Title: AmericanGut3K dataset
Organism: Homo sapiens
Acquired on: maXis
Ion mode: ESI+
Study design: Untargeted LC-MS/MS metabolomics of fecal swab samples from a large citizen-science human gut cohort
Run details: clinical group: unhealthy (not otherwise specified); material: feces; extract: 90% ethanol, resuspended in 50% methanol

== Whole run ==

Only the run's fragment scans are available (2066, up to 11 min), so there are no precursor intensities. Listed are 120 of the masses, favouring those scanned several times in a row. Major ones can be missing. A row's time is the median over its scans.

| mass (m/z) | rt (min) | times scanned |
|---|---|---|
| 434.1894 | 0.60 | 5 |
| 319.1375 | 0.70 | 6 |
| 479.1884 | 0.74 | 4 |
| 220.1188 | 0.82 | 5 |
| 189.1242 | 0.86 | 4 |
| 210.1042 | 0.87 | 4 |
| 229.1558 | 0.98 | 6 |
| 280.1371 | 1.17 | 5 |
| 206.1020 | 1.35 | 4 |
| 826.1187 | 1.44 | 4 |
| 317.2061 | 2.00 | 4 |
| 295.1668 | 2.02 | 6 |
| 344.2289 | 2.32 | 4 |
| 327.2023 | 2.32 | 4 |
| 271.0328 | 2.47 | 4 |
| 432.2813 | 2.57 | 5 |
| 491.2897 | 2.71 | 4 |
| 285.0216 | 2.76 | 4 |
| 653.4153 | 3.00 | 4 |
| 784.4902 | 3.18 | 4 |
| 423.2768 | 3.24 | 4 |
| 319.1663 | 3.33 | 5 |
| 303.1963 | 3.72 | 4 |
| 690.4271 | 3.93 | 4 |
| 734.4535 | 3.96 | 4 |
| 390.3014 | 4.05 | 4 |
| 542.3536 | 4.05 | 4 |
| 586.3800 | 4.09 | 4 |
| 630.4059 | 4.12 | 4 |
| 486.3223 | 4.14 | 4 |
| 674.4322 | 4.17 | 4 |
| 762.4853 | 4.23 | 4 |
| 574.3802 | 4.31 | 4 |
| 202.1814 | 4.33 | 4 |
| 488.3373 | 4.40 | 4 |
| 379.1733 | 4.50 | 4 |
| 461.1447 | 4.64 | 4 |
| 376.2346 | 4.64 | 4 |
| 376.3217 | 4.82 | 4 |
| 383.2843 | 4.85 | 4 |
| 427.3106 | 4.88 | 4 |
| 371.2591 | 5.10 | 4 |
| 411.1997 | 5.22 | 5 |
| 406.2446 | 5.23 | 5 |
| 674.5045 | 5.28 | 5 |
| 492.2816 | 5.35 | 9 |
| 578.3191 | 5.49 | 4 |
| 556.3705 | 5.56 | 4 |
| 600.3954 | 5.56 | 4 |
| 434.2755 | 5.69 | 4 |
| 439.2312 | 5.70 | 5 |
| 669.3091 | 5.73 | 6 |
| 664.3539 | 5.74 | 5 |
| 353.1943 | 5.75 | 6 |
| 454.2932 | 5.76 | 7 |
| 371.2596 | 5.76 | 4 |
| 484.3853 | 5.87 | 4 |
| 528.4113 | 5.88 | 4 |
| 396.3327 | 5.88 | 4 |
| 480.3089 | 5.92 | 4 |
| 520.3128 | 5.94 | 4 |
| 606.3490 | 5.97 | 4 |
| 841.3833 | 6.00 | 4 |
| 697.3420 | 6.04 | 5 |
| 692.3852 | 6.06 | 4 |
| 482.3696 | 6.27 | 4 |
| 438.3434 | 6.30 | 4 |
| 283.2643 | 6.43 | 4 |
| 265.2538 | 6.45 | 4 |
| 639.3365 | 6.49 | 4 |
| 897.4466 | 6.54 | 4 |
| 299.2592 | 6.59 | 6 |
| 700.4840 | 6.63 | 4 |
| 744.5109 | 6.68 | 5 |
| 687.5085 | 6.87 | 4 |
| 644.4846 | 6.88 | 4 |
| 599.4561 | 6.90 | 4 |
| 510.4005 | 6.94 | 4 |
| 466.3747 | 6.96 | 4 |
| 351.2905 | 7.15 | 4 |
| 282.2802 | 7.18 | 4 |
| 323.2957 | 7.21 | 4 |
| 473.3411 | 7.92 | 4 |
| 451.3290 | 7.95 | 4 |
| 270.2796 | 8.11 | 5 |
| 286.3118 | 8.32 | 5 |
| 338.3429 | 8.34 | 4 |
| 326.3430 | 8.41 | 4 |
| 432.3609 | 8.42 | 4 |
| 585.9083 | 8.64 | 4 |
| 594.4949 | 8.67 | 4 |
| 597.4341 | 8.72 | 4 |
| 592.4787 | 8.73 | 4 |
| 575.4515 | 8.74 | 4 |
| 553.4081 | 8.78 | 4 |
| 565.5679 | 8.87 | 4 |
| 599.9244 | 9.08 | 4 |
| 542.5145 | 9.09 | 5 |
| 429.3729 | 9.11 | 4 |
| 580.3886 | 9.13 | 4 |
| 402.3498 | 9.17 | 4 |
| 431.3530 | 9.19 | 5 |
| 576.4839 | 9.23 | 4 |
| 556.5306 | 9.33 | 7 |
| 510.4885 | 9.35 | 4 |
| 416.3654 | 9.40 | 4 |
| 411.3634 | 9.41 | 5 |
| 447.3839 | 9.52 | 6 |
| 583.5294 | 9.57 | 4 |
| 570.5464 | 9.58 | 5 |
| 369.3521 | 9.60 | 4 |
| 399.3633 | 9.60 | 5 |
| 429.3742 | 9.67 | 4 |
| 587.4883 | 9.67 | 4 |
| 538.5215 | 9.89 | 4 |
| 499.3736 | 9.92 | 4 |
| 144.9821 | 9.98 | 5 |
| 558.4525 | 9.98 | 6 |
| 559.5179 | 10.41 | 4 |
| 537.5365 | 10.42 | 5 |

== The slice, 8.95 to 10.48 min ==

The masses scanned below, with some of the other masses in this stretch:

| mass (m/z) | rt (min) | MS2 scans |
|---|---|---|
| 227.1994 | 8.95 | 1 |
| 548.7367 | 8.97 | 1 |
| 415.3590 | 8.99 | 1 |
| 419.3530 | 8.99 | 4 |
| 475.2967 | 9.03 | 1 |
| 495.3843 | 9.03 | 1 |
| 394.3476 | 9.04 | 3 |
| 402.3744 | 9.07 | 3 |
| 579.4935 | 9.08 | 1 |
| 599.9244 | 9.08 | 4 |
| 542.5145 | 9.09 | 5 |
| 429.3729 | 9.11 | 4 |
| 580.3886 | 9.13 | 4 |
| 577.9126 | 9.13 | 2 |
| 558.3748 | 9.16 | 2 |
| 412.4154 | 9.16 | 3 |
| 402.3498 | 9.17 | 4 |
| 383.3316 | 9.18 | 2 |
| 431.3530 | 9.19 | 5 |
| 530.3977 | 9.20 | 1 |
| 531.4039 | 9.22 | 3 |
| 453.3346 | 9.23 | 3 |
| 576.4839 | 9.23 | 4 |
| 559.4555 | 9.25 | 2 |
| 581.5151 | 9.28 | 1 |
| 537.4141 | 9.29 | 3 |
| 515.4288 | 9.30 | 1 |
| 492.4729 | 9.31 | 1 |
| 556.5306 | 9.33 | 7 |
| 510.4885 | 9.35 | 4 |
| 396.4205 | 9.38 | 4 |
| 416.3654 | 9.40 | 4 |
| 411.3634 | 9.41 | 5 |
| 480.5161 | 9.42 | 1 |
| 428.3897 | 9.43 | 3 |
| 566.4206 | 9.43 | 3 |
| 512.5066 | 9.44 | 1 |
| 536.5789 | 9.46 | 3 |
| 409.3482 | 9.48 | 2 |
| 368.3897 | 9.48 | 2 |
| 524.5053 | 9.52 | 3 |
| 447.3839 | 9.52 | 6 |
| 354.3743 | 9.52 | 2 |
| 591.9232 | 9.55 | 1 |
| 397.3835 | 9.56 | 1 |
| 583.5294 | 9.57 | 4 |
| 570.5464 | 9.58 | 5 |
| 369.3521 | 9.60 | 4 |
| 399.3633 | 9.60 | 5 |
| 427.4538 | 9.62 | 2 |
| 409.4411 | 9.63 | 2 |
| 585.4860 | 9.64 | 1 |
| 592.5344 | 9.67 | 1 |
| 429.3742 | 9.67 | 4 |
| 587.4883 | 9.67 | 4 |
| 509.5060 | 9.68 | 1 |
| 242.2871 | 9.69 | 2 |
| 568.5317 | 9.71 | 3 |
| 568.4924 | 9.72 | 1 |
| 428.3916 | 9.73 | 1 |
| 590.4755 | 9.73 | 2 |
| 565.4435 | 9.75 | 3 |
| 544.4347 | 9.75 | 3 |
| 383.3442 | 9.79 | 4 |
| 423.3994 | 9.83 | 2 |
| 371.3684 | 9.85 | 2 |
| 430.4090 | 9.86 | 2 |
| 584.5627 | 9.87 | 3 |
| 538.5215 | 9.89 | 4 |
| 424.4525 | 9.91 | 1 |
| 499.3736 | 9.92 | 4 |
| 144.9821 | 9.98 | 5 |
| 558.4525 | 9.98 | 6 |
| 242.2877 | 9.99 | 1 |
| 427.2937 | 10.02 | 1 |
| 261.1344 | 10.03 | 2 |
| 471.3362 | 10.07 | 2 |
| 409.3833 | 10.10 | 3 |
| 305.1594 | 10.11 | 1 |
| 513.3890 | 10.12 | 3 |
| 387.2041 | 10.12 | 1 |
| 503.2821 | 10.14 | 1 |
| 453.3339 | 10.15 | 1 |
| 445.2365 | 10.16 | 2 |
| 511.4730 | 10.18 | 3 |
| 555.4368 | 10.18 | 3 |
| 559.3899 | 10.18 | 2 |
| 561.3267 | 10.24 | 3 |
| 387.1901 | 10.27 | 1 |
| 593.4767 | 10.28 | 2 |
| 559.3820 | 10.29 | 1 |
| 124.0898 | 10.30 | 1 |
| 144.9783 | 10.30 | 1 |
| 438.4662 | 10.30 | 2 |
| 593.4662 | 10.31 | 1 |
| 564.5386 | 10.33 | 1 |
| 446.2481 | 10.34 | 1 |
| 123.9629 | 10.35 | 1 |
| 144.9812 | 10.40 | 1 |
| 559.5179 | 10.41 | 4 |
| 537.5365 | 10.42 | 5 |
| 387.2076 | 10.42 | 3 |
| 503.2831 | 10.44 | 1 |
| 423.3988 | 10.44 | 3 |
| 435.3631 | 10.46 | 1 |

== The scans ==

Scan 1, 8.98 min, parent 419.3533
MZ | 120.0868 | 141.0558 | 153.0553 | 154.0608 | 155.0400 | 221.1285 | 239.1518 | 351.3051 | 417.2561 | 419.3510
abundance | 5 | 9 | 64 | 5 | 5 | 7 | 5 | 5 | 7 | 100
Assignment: Ion C27H47O3+, likely [M+H]+ of C27H46O3; structure open. This scan alone may not settle the call. Confidence 0.76.
Peak assignments: 153.0553: C8H9O3+ | 351.3051: C26H39+ | 419.3510: precursor

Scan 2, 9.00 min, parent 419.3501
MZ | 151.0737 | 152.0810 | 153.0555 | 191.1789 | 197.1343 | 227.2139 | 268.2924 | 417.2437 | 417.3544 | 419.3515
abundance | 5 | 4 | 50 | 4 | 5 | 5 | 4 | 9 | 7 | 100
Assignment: Tentative composition C27H47O3+. This scan alone may not settle the call.

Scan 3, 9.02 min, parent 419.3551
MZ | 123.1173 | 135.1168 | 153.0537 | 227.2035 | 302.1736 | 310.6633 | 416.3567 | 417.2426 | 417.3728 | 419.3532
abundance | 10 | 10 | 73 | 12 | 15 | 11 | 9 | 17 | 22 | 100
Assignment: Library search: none. No confident formula. Fragments with one fitting formula: 135.1168 C10H15+, 123.1173 C9H15+.

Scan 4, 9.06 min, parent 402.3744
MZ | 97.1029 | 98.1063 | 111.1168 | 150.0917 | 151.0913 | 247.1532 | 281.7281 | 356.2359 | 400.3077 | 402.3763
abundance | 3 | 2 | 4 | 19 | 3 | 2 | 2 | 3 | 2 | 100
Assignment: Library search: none. Tentative formulas, best first: C27H48NO+ 0.29. Fragments with one fitting formula: 150.0917 C9H12NO+, 111.1168 C8H15+.

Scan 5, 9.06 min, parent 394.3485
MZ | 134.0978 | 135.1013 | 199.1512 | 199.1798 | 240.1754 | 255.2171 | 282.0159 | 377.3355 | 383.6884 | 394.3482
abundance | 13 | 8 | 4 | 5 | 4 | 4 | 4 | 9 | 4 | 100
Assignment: Composition C28H44N+; not identified further. This scan alone may not settle the call.

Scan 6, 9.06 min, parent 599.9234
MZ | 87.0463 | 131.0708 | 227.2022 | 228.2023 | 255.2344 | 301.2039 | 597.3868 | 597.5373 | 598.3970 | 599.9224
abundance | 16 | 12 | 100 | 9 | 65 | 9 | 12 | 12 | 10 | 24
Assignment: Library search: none. No confident formula. Fragments with one fitting formula: 131.0708 C6H11O3+.

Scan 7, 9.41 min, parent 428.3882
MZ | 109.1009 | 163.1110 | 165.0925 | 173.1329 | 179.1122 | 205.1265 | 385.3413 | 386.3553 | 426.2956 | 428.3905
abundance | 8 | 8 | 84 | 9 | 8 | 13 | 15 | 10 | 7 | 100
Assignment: Tentative composition C29H50NO+. This scan alone may not settle the call.

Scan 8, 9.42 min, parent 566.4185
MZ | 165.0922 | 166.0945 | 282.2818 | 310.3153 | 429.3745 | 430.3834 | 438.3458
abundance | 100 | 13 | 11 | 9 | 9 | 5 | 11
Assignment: Tentative composition C36H56NO4+. This scan alone may not settle the call.

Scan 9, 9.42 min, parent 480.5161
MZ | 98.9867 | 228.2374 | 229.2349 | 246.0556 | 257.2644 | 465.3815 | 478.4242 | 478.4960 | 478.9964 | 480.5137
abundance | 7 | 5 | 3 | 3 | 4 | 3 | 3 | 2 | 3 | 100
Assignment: Tentative composition C32H66NO+. This scan alone may not settle the call.

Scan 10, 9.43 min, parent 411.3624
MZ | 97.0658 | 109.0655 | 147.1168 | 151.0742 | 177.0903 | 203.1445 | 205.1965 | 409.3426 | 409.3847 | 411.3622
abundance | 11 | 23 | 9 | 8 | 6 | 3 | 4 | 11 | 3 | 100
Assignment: Tentative composition C29H47O+. This scan alone may not settle the call.

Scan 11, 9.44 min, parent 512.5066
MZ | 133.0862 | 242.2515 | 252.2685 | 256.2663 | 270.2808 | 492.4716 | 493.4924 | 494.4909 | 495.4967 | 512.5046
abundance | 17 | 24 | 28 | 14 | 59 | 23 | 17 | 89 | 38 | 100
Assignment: Tentative composition C32H66NO3+.

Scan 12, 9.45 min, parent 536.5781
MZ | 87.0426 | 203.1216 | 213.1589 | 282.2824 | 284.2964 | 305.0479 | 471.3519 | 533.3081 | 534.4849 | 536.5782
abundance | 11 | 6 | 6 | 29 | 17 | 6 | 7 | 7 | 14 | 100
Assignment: Tentative composition C36H74NO+. This scan alone may not settle the call.

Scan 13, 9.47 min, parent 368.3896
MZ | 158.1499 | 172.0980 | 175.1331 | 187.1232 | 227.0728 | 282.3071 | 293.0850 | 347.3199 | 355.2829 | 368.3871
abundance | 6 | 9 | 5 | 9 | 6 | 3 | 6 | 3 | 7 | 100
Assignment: Tentative composition C24H50NO+. This scan alone may not settle the call.

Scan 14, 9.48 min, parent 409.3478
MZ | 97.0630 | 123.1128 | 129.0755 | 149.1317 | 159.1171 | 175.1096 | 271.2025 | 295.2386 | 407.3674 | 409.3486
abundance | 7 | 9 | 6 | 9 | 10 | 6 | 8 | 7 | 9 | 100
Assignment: Tentative composition C29H45O+. This scan alone may not settle the call.

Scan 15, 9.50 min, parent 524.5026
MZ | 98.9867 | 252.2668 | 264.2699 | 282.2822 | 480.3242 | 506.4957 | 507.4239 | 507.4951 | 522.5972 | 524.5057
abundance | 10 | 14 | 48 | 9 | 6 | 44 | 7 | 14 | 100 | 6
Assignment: Composition C33H66NO3+; not identified further. This scan alone may not settle the call.

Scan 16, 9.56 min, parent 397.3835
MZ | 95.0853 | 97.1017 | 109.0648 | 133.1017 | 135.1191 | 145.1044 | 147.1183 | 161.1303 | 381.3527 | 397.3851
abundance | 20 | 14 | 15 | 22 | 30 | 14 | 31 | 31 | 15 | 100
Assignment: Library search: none. No confident formula. Fragments with one fitting formula: 109.0648 C7H9O+, 97.1017 C7H13+, 95.0853 C7H11+.

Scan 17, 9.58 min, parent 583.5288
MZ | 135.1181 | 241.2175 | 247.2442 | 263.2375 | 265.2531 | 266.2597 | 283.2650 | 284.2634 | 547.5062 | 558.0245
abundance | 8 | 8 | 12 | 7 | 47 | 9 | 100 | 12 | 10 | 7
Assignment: Composition C36H71O5+; not identified further. This scan alone may not settle the call.

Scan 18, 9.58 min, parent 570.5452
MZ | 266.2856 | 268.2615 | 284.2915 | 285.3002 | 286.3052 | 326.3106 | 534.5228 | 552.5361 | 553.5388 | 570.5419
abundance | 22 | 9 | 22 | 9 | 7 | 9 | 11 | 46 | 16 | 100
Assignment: A weak lead: Cer 35:0;O3, C35H71NO4, [M+H]+. Confidence 0.50.
Peak assignments: 268.2615: C17H34NO+ | 534.5228: C35H68NO2+ (2 H2O lost) | 552.5361: C35H70NO3+ (H2O lost) | 570.5419: precursor

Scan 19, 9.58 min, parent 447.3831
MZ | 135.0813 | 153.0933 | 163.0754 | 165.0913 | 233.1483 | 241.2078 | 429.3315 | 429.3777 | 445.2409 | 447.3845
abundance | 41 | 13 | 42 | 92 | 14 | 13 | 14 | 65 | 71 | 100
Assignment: Ion C29H51O3+, likely [M+H]+ of C29H50O3; structure open.

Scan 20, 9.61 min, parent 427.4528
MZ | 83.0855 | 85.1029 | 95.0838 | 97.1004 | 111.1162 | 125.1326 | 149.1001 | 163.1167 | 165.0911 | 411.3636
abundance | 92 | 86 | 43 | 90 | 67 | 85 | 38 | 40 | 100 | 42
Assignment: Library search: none. Tentative formulas, best first: C28H59O2+ 0.57. Top candidate: [M+H]+ of C28H58O2. Assuming C28H59O2+: assigned product ions: 125.1326 C9H17+, 111.1162 C8H15+, 97.1004 C7H13+, 83.0855 C6H11+.

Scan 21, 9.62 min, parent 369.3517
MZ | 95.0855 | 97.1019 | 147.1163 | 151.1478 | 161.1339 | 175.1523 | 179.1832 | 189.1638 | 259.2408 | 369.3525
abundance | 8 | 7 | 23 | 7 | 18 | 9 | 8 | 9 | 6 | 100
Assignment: Tentatively Cholesterol, CC(C)CCCC(C)C1CCC2C3CC=C4CC(O)CCC4(C)C3CCC12C or a related isomer (C27H46O, [M+H-H2O]+).

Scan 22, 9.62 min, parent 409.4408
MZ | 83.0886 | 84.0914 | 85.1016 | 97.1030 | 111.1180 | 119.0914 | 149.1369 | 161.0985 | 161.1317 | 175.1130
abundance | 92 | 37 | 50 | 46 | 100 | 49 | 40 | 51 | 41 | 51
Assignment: Tentative composition C28H57O+.

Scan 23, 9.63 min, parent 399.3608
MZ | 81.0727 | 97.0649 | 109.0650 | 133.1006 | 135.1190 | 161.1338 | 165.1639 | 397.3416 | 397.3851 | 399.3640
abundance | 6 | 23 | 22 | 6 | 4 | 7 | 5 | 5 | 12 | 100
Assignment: Ion C28H47O+, likely [M+H]+ of C28H46O; structure open. Confidence 0.73. Likely class: Steroids and steroid derivatives.
Possible structures for C28H46O [M+H]+ (probability): CCC(C)CCCC(C)C1CCC2C3CCC4=CC(=O)CCC4(C)C3CCC12C (0.29) | campest-4-en-3-one, CC(C)C(C)CCC(C)C1CCC2C3CCC4=CC(=O)CCC4(C)C3CCC12C (0.08) | CC(C)CCCC(C)C1CCC2C3C(C)CC4=CC(=O)CCC4(C)C3CCC12C (0.07) | CCC(CCCC(C)C)C1CCC2C3CCC4=CC(=O)CCC4(C)C3CCC12C (0.05) | other (0.51)
Peak assignments: 97.0649: C6H9O+ | 109.0650: C7H9O+ | 165.1639: C12H21+ | 399.3640: precursor

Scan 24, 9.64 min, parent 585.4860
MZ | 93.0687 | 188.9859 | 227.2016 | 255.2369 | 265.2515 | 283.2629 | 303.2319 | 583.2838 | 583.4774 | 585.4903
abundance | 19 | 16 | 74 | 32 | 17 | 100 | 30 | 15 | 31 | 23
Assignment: Tentative composition C38H65O4+.

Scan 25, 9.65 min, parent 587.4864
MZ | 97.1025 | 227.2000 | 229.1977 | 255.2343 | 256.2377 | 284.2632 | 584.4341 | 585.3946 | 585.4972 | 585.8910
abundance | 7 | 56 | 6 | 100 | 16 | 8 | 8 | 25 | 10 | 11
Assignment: Tentative composition C34H67O7+.

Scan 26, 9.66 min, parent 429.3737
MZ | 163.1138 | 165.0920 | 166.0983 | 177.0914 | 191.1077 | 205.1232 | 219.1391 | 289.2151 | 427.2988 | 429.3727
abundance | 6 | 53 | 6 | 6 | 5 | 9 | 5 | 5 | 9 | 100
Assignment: Composition C29H49O2+; not identified further. This scan alone may not settle the call.

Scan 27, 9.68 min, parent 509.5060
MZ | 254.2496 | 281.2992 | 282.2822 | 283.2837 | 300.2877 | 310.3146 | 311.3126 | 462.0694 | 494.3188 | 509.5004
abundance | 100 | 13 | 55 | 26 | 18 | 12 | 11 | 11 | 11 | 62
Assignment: Tentative composition C32H65N2O2+. This scan alone may not settle the call.

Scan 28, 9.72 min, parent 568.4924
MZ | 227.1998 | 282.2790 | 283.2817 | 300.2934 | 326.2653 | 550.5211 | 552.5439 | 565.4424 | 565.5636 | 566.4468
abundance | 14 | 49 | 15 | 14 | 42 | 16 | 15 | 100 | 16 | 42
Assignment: Tentative composition C34H66NO5+. Much of the strong signal is not assigned to this ion.

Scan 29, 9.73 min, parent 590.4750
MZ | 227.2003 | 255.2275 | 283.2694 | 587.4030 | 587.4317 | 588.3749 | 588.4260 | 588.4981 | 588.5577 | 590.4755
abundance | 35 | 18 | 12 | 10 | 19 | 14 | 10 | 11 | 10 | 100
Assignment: Tentative composition C36H64NO5+. This scan alone may not settle the call.

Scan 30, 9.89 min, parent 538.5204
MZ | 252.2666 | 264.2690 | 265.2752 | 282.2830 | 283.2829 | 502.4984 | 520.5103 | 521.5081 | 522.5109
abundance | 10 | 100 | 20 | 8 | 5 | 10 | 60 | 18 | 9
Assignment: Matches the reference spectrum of Cer 18:1;O2/16:0: C34H67NO3, ion [M+H]+. (ceramide).
Peak assignments: 252.2666: C17H34N+ | 264.2690: C18H34N+ | 502.4984: C34H64NO+ (2 H2O lost) | 520.5103: C34H66NO2+ (H2O lost)

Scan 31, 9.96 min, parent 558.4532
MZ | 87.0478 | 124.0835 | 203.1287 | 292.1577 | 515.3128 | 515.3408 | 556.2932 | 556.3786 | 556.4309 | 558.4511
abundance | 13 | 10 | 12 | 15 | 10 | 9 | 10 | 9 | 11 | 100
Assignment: Tentative composition C35H60NO4+. This scan alone may not settle the call.

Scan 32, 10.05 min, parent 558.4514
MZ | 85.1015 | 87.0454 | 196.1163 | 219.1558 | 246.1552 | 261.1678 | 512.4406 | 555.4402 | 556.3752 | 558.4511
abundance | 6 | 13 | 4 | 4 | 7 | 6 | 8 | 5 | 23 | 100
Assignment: Tentative composition C35H60NO4+. This scan alone may not settle the call.

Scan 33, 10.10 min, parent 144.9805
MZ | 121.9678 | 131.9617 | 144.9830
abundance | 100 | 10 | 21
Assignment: Reads as inorganic or metal-containing ion. Confidence 0.80.

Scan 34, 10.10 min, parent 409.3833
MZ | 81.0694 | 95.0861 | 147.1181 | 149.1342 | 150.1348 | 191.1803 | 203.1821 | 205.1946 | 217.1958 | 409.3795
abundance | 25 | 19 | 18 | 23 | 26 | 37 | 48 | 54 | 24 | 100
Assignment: Tentative composition C30H49+. This scan alone may not settle the call.

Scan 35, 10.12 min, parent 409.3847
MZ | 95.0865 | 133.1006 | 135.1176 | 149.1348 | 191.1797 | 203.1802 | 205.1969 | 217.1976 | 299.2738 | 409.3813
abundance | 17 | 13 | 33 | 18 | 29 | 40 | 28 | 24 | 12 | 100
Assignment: Tentative composition C30H49+. This scan alone may not settle the call.

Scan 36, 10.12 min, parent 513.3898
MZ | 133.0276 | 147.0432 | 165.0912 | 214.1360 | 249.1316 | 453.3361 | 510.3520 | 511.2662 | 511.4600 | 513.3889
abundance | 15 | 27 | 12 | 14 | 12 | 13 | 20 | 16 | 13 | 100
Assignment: Tentative composition C33H53O4+. This scan alone may not settle the call.

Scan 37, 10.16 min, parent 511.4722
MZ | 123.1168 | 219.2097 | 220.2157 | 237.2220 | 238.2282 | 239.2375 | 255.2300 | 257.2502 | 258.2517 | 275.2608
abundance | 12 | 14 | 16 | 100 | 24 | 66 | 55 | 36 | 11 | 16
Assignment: Composition C32H63O4+; not identified further. Confidence 0.99. Likely class: Fatty Acyls.
Peak assignments: 123.1168: C9H15+ | 219.2097: C16H27+ | 237.2220: C16H29O+ | 239.2375: C16H31O+ | 255.2300: C16H31O2+

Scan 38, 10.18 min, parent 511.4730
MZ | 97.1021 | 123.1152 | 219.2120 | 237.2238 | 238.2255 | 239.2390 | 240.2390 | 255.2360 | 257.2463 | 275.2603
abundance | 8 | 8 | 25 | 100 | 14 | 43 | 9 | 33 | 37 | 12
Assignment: Composition C32H63O4+; not identified further. This scan alone may not settle the call. Much of the strong signal is not assigned to this ion.

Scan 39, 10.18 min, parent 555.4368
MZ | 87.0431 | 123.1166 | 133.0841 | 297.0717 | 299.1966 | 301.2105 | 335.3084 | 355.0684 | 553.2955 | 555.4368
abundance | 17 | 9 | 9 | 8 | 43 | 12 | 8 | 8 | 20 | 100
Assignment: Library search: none. No confident formula. Fragments with one fitting formula: 123.1166 C9H15+, 87.0431 C4H7O2+.

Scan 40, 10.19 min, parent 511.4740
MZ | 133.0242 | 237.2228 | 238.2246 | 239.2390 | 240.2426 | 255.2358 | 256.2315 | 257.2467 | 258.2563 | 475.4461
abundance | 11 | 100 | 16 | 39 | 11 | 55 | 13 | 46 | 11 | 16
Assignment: Composition C32H63O4+; not identified further. This scan alone may not settle the call.

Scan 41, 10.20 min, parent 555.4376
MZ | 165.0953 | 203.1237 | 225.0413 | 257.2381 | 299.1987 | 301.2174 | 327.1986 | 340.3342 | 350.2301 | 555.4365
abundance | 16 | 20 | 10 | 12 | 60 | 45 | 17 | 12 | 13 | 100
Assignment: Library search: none. No confident formula.

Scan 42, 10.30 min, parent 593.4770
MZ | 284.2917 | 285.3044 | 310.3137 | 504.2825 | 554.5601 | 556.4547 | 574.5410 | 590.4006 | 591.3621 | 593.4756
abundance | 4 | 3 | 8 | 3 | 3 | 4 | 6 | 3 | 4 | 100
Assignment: Tentative composition C36H65O6+. This scan alone may not settle the call.

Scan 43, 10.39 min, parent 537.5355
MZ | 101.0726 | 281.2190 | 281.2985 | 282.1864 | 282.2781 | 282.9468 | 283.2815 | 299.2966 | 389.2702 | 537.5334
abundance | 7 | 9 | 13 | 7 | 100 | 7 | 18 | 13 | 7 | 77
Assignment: Tentative composition C34H69N2O2+. Confidence 0.84.
Possible structures for C34H68N2O2 [M+H]+ (probability): N-[2-(hexadecanoylamino)ethyl]hexadecanamide, CCCCCCCCCCCCCCCC(=O)NCCNC(=O)CCCCCCCCCCCCCCC (0.37) | 2-hexyl-N-[2-(2-hexyldecanoylamino)ethyl]decanamide, CCCCCCCCC(CCCCCC)C(=O)NCCNC(=O)C(CCCCCC)CCCCCCCC (0.06) | other (0.57)
Peak assignments: 282.2781: C18H36NO+ | 537.5334: precursor

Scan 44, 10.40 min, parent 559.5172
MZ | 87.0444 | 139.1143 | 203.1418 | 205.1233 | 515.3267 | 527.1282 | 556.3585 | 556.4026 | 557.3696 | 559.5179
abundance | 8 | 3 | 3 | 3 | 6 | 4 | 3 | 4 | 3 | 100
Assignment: Tentative composition C34H68N2NaO2+. This ion alone may not settle the call.

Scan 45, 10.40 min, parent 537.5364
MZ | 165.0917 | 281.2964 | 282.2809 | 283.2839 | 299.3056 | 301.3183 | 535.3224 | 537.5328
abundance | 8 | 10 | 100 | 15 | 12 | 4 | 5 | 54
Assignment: Composition C34H69N2O2+; not identified further. This scan alone may not settle the call.

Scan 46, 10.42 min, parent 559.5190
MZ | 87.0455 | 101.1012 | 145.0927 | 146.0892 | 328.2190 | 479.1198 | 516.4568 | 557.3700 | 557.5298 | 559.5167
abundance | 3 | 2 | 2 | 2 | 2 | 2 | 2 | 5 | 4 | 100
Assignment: Tentative composition C34H68N2NaO2+. This ion alone may not settle the call.

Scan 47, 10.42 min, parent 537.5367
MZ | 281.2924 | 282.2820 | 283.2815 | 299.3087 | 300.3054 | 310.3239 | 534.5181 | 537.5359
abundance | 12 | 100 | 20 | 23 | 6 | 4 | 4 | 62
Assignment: Composition C34H69N2O2+; not identified further. This scan alone may not settle the call. Much of the strong signal is not assigned to this ion.

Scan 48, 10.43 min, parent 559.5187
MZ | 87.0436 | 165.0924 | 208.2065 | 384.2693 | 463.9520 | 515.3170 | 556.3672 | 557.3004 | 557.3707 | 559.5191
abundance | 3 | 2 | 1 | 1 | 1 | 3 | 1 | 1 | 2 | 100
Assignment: Tentative composition C34H68N2NaO2+. This ion alone may not settle the call.

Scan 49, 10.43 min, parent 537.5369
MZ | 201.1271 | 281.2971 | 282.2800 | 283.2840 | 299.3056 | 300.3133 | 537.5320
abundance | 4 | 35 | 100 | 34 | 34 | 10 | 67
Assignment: Ion C34H69N2O2+, likely [M+H]+ of C34H68N2O2; structure open. This scan alone may not settle the call. Confidence 0.91.
Possible structures for C34H68N2O2 [M+H]+ (probability): N-[2-(hexadecanoylamino)ethyl]hexadecanamide, CCCCCCCCCCCCCCCC(=O)NCCNC(=O)CCCCCCCCCCCCCCC (0.45) | other (0.55)
Peak assignments: 282.2800: C18H36NO+ | 299.3056: C18H39N2O+ | 537.5320: precursor

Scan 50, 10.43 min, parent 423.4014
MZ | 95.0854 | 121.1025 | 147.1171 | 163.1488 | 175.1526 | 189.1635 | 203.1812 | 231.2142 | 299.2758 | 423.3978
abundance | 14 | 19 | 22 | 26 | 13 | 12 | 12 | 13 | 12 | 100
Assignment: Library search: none. No confident formula. Fragments with one fitting formula: 163.1488 C12H19+, 147.1171 C11H15+, 95.0854 C7H11+.

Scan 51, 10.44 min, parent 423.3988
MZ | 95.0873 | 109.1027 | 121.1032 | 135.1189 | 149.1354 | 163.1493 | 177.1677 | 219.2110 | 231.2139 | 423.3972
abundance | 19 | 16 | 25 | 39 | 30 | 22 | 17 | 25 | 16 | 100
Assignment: Tentative composition C31H51+. This scan alone may not settle the call. Much of the strong signal is not assigned to this ion.

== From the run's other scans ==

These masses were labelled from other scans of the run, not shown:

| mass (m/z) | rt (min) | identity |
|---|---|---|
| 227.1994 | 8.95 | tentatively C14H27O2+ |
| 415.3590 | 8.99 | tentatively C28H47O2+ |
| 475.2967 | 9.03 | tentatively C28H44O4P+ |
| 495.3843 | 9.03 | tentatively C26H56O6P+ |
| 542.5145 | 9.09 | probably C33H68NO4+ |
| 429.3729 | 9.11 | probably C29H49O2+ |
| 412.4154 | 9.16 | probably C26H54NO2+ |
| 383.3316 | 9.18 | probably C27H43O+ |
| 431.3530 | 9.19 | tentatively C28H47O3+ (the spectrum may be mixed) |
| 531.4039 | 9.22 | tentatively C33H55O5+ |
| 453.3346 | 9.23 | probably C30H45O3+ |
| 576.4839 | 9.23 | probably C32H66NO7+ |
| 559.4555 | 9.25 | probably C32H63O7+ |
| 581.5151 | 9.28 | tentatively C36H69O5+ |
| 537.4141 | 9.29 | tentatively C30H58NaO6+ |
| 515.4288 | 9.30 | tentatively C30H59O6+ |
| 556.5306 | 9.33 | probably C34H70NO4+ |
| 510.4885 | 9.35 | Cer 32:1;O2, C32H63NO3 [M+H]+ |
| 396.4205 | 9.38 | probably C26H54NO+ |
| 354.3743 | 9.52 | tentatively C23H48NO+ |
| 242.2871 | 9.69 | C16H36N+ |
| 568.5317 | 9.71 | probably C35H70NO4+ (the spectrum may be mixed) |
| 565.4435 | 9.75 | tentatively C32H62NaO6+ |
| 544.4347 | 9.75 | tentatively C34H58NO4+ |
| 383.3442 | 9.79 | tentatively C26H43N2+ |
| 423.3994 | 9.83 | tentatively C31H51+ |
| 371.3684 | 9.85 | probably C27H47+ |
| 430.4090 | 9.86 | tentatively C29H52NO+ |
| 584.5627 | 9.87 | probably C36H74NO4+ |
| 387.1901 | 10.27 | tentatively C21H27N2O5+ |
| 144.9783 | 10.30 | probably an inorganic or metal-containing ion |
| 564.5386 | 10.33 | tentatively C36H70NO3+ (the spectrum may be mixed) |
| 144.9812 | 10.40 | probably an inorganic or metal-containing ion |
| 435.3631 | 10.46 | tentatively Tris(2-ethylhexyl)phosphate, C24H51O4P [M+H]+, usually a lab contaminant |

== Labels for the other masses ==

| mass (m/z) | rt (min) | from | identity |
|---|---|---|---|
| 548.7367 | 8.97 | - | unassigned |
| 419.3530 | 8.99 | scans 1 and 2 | probably C27H46O3 [M+H]+ |
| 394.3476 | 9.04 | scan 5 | probably C28H44N+ |
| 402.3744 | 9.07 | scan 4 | unassigned |
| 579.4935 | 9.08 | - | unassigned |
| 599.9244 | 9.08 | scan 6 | unassigned |
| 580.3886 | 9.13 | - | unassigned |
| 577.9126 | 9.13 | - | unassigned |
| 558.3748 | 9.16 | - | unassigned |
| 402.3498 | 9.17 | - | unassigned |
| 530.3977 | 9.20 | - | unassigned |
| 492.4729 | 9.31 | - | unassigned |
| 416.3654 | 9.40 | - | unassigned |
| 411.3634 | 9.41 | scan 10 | tentatively C29H47O+ |
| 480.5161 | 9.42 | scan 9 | tentatively C32H66NO+ |
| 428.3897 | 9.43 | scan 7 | tentatively C29H50NO+ |
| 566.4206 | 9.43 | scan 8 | tentatively C36H56NO4+ |
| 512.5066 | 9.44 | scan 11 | tentatively C32H66NO3+ |
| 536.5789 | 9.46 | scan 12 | tentatively C36H74NO+ |
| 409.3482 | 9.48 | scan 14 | tentatively C29H45O+ |
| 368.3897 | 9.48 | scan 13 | tentatively C24H50NO+ |
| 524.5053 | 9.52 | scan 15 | probably C33H66NO3+ |
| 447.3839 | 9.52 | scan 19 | probably C29H50O3 [M+H]+ |
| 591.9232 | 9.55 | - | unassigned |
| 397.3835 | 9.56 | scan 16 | unassigned |
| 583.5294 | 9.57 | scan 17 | probably C36H71O5+ |
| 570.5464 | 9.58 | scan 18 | tentatively Cer 35:0;O3, C35H71NO4 [M+H]+ |
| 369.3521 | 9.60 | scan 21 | tentatively Cholesterol or an isomer, C27H46O [M+H-H2O]+ |
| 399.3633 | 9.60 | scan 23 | probably C28H46O [M+H]+ |
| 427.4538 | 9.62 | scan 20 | unassigned |
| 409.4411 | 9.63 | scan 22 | tentatively C28H57O+ |
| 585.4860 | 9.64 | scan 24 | tentatively C38H65O4+ |
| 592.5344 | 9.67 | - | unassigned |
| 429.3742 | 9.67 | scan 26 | probably C29H49O2+ |
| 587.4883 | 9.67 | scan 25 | tentatively C34H67O7+ |
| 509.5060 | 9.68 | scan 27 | tentatively C32H65N2O2+ |
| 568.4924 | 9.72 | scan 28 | tentatively C34H66NO5+ (the spectrum may be mixed) |
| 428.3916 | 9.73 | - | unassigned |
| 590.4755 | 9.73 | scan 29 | tentatively C36H64NO5+ |
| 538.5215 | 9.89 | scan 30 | putatively Cer 18:1;O2/16:0, C34H67NO3 [M+H]+ |
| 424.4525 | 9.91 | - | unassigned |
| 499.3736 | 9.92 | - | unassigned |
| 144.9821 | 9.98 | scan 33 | probably an inorganic or metal-containing ion |
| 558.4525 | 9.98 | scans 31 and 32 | tentatively C35H60NO4+ |
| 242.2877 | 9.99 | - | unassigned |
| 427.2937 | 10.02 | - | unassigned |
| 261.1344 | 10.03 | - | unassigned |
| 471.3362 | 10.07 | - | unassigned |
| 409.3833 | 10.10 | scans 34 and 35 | tentatively C30H49+ |
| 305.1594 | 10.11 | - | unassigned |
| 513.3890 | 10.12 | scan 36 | tentatively C33H53O4+ |
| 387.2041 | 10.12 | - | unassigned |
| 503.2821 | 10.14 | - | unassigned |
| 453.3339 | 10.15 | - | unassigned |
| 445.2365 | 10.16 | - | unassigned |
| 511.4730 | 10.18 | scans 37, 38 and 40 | C32H63O4+ |
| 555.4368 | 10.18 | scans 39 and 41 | unassigned |
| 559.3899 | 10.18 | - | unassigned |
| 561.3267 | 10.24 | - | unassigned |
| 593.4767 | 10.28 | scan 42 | tentatively C36H65O6+ |
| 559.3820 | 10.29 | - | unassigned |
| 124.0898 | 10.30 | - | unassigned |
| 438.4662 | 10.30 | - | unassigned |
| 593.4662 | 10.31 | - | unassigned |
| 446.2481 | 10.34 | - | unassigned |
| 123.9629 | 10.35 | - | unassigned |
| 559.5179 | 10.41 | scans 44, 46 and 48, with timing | probably [M+Na]+ of the molecule that gives 537.5365 (C34H68N2O2) |
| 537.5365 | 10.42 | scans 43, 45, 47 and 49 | probably C34H68N2O2 [M+H]+ |
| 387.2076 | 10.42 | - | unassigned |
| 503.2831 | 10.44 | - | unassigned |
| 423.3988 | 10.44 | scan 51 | tentatively C31H51+ (the spectrum may be mixed) |

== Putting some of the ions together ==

- At 10.42 min, 2 masses probably come from one molecule, C34H68N2O2: 537.5365 [M+H]+ and 559.5179 [M+Na]+.